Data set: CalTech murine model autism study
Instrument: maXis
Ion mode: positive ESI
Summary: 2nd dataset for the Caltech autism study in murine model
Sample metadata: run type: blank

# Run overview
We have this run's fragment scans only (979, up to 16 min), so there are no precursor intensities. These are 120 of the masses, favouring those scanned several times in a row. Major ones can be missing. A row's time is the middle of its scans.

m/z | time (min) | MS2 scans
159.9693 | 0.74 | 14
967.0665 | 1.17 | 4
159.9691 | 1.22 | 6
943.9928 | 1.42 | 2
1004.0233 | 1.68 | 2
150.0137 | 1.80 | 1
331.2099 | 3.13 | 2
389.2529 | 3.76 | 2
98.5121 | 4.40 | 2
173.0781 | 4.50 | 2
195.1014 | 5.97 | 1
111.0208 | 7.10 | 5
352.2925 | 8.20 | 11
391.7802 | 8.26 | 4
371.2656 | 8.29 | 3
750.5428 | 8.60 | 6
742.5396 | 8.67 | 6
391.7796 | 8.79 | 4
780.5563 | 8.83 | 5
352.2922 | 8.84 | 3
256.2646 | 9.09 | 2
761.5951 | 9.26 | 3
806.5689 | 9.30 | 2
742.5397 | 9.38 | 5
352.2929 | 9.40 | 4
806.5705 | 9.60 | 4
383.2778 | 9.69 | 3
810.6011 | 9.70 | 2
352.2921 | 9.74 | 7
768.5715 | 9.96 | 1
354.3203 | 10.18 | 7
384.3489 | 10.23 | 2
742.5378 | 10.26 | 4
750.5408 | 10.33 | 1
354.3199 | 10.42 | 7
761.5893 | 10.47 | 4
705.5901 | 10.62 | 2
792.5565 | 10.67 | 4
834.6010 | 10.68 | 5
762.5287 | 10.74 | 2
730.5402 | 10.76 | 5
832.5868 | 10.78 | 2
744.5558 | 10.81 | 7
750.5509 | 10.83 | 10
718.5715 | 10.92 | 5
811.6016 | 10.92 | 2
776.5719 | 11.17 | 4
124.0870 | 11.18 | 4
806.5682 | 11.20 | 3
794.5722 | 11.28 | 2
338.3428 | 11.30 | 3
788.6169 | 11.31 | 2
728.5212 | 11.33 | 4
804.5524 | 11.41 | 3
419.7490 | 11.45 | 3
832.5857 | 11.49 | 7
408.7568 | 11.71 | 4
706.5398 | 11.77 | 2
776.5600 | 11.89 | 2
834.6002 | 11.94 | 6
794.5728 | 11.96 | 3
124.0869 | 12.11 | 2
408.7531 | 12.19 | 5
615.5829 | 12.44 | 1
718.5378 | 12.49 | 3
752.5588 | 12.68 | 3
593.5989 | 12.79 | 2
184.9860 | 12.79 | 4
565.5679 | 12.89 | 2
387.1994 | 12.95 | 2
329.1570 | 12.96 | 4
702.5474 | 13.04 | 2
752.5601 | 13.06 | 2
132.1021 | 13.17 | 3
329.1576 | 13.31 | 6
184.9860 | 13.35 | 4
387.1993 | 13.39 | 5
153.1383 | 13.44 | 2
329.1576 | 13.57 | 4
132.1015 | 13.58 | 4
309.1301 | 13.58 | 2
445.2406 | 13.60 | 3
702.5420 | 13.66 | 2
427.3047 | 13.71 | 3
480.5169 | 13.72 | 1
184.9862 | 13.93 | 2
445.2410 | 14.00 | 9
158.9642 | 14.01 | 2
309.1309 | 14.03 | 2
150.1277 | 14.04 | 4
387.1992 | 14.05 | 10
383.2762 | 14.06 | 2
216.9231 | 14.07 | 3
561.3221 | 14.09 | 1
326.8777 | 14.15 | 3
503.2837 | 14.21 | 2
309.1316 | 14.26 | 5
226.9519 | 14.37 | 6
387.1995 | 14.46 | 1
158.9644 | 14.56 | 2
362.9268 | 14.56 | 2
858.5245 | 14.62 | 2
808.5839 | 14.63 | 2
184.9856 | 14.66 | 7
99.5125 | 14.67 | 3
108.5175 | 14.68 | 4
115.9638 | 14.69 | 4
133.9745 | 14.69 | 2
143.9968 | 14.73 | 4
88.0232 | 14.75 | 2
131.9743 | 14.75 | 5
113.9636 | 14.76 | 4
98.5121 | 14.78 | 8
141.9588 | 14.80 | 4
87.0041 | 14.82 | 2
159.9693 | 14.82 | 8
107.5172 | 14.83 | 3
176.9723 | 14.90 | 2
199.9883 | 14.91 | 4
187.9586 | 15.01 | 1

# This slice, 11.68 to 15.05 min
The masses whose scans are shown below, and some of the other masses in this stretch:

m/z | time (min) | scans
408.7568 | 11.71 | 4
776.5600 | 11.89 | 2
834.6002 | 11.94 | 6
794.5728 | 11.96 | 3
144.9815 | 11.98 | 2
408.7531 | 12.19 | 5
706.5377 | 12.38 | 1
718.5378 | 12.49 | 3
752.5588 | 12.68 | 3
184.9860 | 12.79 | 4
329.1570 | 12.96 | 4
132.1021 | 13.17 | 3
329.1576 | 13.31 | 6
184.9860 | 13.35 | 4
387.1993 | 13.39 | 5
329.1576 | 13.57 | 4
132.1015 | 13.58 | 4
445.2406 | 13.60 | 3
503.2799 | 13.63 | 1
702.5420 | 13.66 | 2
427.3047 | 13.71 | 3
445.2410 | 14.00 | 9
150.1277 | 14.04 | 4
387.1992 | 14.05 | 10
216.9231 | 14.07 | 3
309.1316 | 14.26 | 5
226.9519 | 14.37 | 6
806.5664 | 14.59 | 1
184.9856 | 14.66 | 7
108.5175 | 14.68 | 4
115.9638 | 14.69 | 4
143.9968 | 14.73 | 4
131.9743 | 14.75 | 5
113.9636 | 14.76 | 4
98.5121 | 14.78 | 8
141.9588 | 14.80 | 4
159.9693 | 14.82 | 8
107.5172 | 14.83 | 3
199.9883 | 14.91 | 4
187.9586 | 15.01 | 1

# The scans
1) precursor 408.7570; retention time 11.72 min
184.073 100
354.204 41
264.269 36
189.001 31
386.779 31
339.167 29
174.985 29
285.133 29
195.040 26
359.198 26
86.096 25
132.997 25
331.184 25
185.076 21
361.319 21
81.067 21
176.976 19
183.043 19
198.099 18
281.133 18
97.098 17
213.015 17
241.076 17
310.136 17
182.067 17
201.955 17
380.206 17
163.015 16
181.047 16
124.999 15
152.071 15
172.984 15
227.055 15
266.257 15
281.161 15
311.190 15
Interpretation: Formula: undetermined. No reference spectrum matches.

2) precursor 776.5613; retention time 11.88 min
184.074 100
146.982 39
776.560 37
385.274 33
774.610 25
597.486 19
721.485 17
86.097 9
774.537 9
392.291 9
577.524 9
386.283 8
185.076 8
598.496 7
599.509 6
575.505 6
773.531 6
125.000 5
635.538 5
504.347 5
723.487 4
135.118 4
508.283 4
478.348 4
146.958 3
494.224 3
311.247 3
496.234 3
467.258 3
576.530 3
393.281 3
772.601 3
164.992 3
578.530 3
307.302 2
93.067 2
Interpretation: Ion formula probably C45H79NO7P+. Confidence 0.63.
Annotated peaks: 86.097 = C5H12N+; 125.000 = C2H6O4P+; 135.118 = C10H15+; 385.274 = C25H37O3+; 504.347 = C26H51NO6P+; 508.283 = C27H43NO6P+; 575.505 = C37H67O4+; 635.538 = C43H71O3+ (C2H8NO4P lost); 776.560 = C45H79NO7P+ precursor

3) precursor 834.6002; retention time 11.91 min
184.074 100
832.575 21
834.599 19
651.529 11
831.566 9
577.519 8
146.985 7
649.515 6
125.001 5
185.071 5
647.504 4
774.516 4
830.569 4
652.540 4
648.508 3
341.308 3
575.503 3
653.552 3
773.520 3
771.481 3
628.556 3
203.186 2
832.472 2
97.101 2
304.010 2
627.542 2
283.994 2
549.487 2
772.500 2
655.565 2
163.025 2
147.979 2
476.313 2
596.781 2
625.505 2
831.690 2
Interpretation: Likely formula C48H84NO8P ([M+H]+, ion C48H85NO8P+). A better scan would help confirm this. Confidence 0.90.
Annotated peaks: 125.001 = C2H6O4P+; 577.519 = C37H69O4+; 647.504 = C36H72O7P+ (C12H13NO lost); 834.599 = C48H85NO8P+ precursor

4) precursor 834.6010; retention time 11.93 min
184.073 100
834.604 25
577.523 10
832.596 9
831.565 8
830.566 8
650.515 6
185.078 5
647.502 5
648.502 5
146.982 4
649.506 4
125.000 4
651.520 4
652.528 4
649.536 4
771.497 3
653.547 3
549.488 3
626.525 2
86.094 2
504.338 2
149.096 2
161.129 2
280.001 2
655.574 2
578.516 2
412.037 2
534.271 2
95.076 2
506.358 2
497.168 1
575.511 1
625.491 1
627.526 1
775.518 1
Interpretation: Likely formula C48H84NO8P ([M+H]+, ion C48H85NO8P+). Confidence 0.99.
Annotated peaks: 125.000 = C2H6O4P+; 184.073 = C5H15NO4P+; 647.502 = C36H72O7P+ (C12H13NO lost); 834.604 = C48H85NO8P+ precursor

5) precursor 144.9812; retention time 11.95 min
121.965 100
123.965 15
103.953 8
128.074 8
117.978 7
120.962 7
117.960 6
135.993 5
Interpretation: Reads as inorganic or metal-containing ion. Confidence 0.80.

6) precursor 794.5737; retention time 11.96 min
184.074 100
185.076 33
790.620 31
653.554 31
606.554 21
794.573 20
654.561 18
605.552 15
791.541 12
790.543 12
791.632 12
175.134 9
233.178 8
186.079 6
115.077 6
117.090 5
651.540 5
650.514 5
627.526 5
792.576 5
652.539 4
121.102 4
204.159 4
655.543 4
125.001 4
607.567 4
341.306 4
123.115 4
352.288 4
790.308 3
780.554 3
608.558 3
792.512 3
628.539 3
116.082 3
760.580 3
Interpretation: The ion is C45H81NO8P+. Confidence 0.99.
Annotated peaks: 117.090 = C6H13O2+; 121.102 = C9H13+; 175.134 = C9H19O3+; 184.074 = C5H15NO4P+; 204.159 = C10H22NO3+; 605.552 = C39H73O4+ (C6H8NO4P lost); 652.539 = C39H75NO4P+ (C6H6O4 lost); 653.554 = C43H73O4+ (C2H8NO4P lost); 794.573 = C45H81NO8P+ precursor

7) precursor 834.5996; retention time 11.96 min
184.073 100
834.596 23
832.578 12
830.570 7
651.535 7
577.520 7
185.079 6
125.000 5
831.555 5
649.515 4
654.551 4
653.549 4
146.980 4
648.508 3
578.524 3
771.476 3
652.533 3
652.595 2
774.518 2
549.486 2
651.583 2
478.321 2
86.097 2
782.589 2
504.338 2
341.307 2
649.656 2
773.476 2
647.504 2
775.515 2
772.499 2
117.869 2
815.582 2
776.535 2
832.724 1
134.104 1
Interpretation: Likely formula C48H84NO8P ([M+H]+, ion C48H85NO8P+). Confidence 0.96.
Annotated peaks: 125.000 = C2H6O4P+; 184.073 = C5H15NO4P+; 577.520 = C37H69O4+; 834.596 = C48H85NO8P+ precursor

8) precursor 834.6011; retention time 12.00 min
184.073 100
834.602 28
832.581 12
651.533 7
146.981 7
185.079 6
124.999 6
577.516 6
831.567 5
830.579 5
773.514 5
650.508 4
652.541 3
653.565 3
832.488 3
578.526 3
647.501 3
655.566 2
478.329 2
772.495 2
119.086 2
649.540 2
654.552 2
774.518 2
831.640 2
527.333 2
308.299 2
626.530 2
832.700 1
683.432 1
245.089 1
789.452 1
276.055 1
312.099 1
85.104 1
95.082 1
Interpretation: Likely formula C48H84NO8P ([M+H]+, ion C48H85NO8P+). Confidence 0.91.
Annotated peaks: 124.999 = C2H6O4P+; 184.073 = C5H15NO4P+; 577.516 = C37H69O4+; 834.602 = C48H85NO8P+ precursor

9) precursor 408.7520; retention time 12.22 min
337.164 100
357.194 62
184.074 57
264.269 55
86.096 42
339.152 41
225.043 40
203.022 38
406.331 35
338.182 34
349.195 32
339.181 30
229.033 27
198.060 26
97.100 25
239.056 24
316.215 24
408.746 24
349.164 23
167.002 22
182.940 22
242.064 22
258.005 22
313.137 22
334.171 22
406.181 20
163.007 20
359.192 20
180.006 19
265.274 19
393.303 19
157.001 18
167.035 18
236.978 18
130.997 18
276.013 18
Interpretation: Formula: undetermined. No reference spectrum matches.

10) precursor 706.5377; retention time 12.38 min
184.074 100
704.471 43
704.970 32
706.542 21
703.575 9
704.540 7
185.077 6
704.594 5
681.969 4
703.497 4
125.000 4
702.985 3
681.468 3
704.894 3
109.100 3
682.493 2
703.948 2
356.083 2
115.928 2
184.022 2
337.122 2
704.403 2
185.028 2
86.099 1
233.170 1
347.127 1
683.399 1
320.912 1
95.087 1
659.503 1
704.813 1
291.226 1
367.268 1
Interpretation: [M+H]+ of PC 30:0, C38H76NO8P (rule-based lipid annotation).
Annotated peaks: 184.074 = C5H15NO4P+; 706.542 = C38H77NO8P+ precursor

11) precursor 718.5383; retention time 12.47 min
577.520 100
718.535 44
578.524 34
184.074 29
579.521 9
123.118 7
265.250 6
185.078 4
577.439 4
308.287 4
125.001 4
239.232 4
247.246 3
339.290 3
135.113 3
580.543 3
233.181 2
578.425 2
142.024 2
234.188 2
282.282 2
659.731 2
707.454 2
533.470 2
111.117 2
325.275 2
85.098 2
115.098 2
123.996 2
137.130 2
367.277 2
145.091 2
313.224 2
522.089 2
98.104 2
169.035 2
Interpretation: The ion is C39H77NO8P+. Confidence 1.00.
Annotated peaks: 265.250 = C18H33O+; 577.520 = C37H69O4+ (C2H8NO4P lost); 718.535 = C39H77NO8P+ precursor

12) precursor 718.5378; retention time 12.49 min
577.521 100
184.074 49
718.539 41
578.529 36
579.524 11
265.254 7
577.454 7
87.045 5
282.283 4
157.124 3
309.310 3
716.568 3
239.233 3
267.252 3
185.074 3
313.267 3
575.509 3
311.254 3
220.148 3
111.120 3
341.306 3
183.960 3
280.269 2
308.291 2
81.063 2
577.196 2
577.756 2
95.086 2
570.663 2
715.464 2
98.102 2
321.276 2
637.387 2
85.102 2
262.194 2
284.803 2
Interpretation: The ion is C39H77NO8P+. Confidence 1.00.
Annotated peaks: 87.045 = C4H7O2+; 265.254 = C18H33O+; 577.521 = C37H69O4+ (C2H8NO4P lost); 578.529 = C33H73NO4P+ (C6H4O4 lost); 718.539 = C39H77NO8P+ precursor

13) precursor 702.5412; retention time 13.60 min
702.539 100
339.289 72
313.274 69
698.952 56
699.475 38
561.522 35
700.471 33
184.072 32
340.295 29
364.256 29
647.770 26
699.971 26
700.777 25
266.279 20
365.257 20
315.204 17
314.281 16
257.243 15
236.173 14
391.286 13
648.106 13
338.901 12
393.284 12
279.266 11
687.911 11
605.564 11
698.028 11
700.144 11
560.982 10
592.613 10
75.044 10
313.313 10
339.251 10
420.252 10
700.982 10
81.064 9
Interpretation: Ion formula probably C39H77NO7P+.

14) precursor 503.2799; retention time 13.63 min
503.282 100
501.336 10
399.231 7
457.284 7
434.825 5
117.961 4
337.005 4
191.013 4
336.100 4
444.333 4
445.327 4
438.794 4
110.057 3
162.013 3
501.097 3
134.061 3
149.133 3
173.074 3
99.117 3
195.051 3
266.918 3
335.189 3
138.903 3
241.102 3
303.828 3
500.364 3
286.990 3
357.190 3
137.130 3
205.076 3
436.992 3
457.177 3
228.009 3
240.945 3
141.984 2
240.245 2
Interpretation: Formula: undetermined. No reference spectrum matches.

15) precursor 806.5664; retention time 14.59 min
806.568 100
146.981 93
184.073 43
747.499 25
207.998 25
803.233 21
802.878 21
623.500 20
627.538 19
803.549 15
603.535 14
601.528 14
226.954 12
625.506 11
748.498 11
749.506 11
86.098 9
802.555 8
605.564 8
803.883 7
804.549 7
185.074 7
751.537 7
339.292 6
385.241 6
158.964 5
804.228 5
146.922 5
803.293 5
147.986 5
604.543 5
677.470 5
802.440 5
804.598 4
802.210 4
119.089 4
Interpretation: Ion formula probably C46H81NO8P+.

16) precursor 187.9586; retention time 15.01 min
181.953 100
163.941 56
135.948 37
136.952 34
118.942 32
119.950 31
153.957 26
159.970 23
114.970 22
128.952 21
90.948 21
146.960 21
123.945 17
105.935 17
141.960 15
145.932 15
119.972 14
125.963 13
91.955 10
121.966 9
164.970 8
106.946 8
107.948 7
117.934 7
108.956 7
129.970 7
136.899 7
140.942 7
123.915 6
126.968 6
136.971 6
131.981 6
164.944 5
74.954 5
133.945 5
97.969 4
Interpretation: Reads as inorganic or metal-containing ion. A better scan would help confirm this. Confidence 0.77.

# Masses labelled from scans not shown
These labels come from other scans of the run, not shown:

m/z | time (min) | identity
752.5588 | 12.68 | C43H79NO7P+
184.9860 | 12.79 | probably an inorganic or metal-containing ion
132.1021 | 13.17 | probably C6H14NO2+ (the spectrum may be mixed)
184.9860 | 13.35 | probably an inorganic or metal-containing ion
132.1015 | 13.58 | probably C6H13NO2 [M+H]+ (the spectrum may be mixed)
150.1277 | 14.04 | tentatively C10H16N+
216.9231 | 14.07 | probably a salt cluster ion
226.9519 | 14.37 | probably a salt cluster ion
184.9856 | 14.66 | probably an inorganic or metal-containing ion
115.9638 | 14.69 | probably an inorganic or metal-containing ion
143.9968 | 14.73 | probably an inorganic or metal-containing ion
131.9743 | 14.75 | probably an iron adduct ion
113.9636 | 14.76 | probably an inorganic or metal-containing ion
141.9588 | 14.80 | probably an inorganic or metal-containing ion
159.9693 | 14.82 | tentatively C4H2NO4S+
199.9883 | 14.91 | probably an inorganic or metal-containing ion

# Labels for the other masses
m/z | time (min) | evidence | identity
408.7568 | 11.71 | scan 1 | no label
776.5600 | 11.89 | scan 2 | tentatively C45H79NO7P+
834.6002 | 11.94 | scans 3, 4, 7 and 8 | probably C48H84NO8P [M+H]+
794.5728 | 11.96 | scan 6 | C45H81NO8P+
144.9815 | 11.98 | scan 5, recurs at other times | probably an inorganic or metal-containing ion (perhaps background, or a peak's tail)
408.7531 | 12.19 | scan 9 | no label
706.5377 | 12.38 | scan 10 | PC 30:0, C38H76NO8P [M+H]+
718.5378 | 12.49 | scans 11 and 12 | C39H77NO8P+
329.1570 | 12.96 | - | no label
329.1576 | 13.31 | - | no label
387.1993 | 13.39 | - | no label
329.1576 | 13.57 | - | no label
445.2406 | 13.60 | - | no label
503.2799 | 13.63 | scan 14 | no label
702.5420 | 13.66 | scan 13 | tentatively C39H77NO7P+
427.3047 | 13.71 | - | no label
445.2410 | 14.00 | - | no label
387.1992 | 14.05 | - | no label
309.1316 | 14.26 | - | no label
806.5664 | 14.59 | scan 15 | tentatively C46H81NO8P+
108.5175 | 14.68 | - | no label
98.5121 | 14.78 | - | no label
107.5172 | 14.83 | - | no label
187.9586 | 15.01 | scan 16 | probably an inorganic or metal-containing ion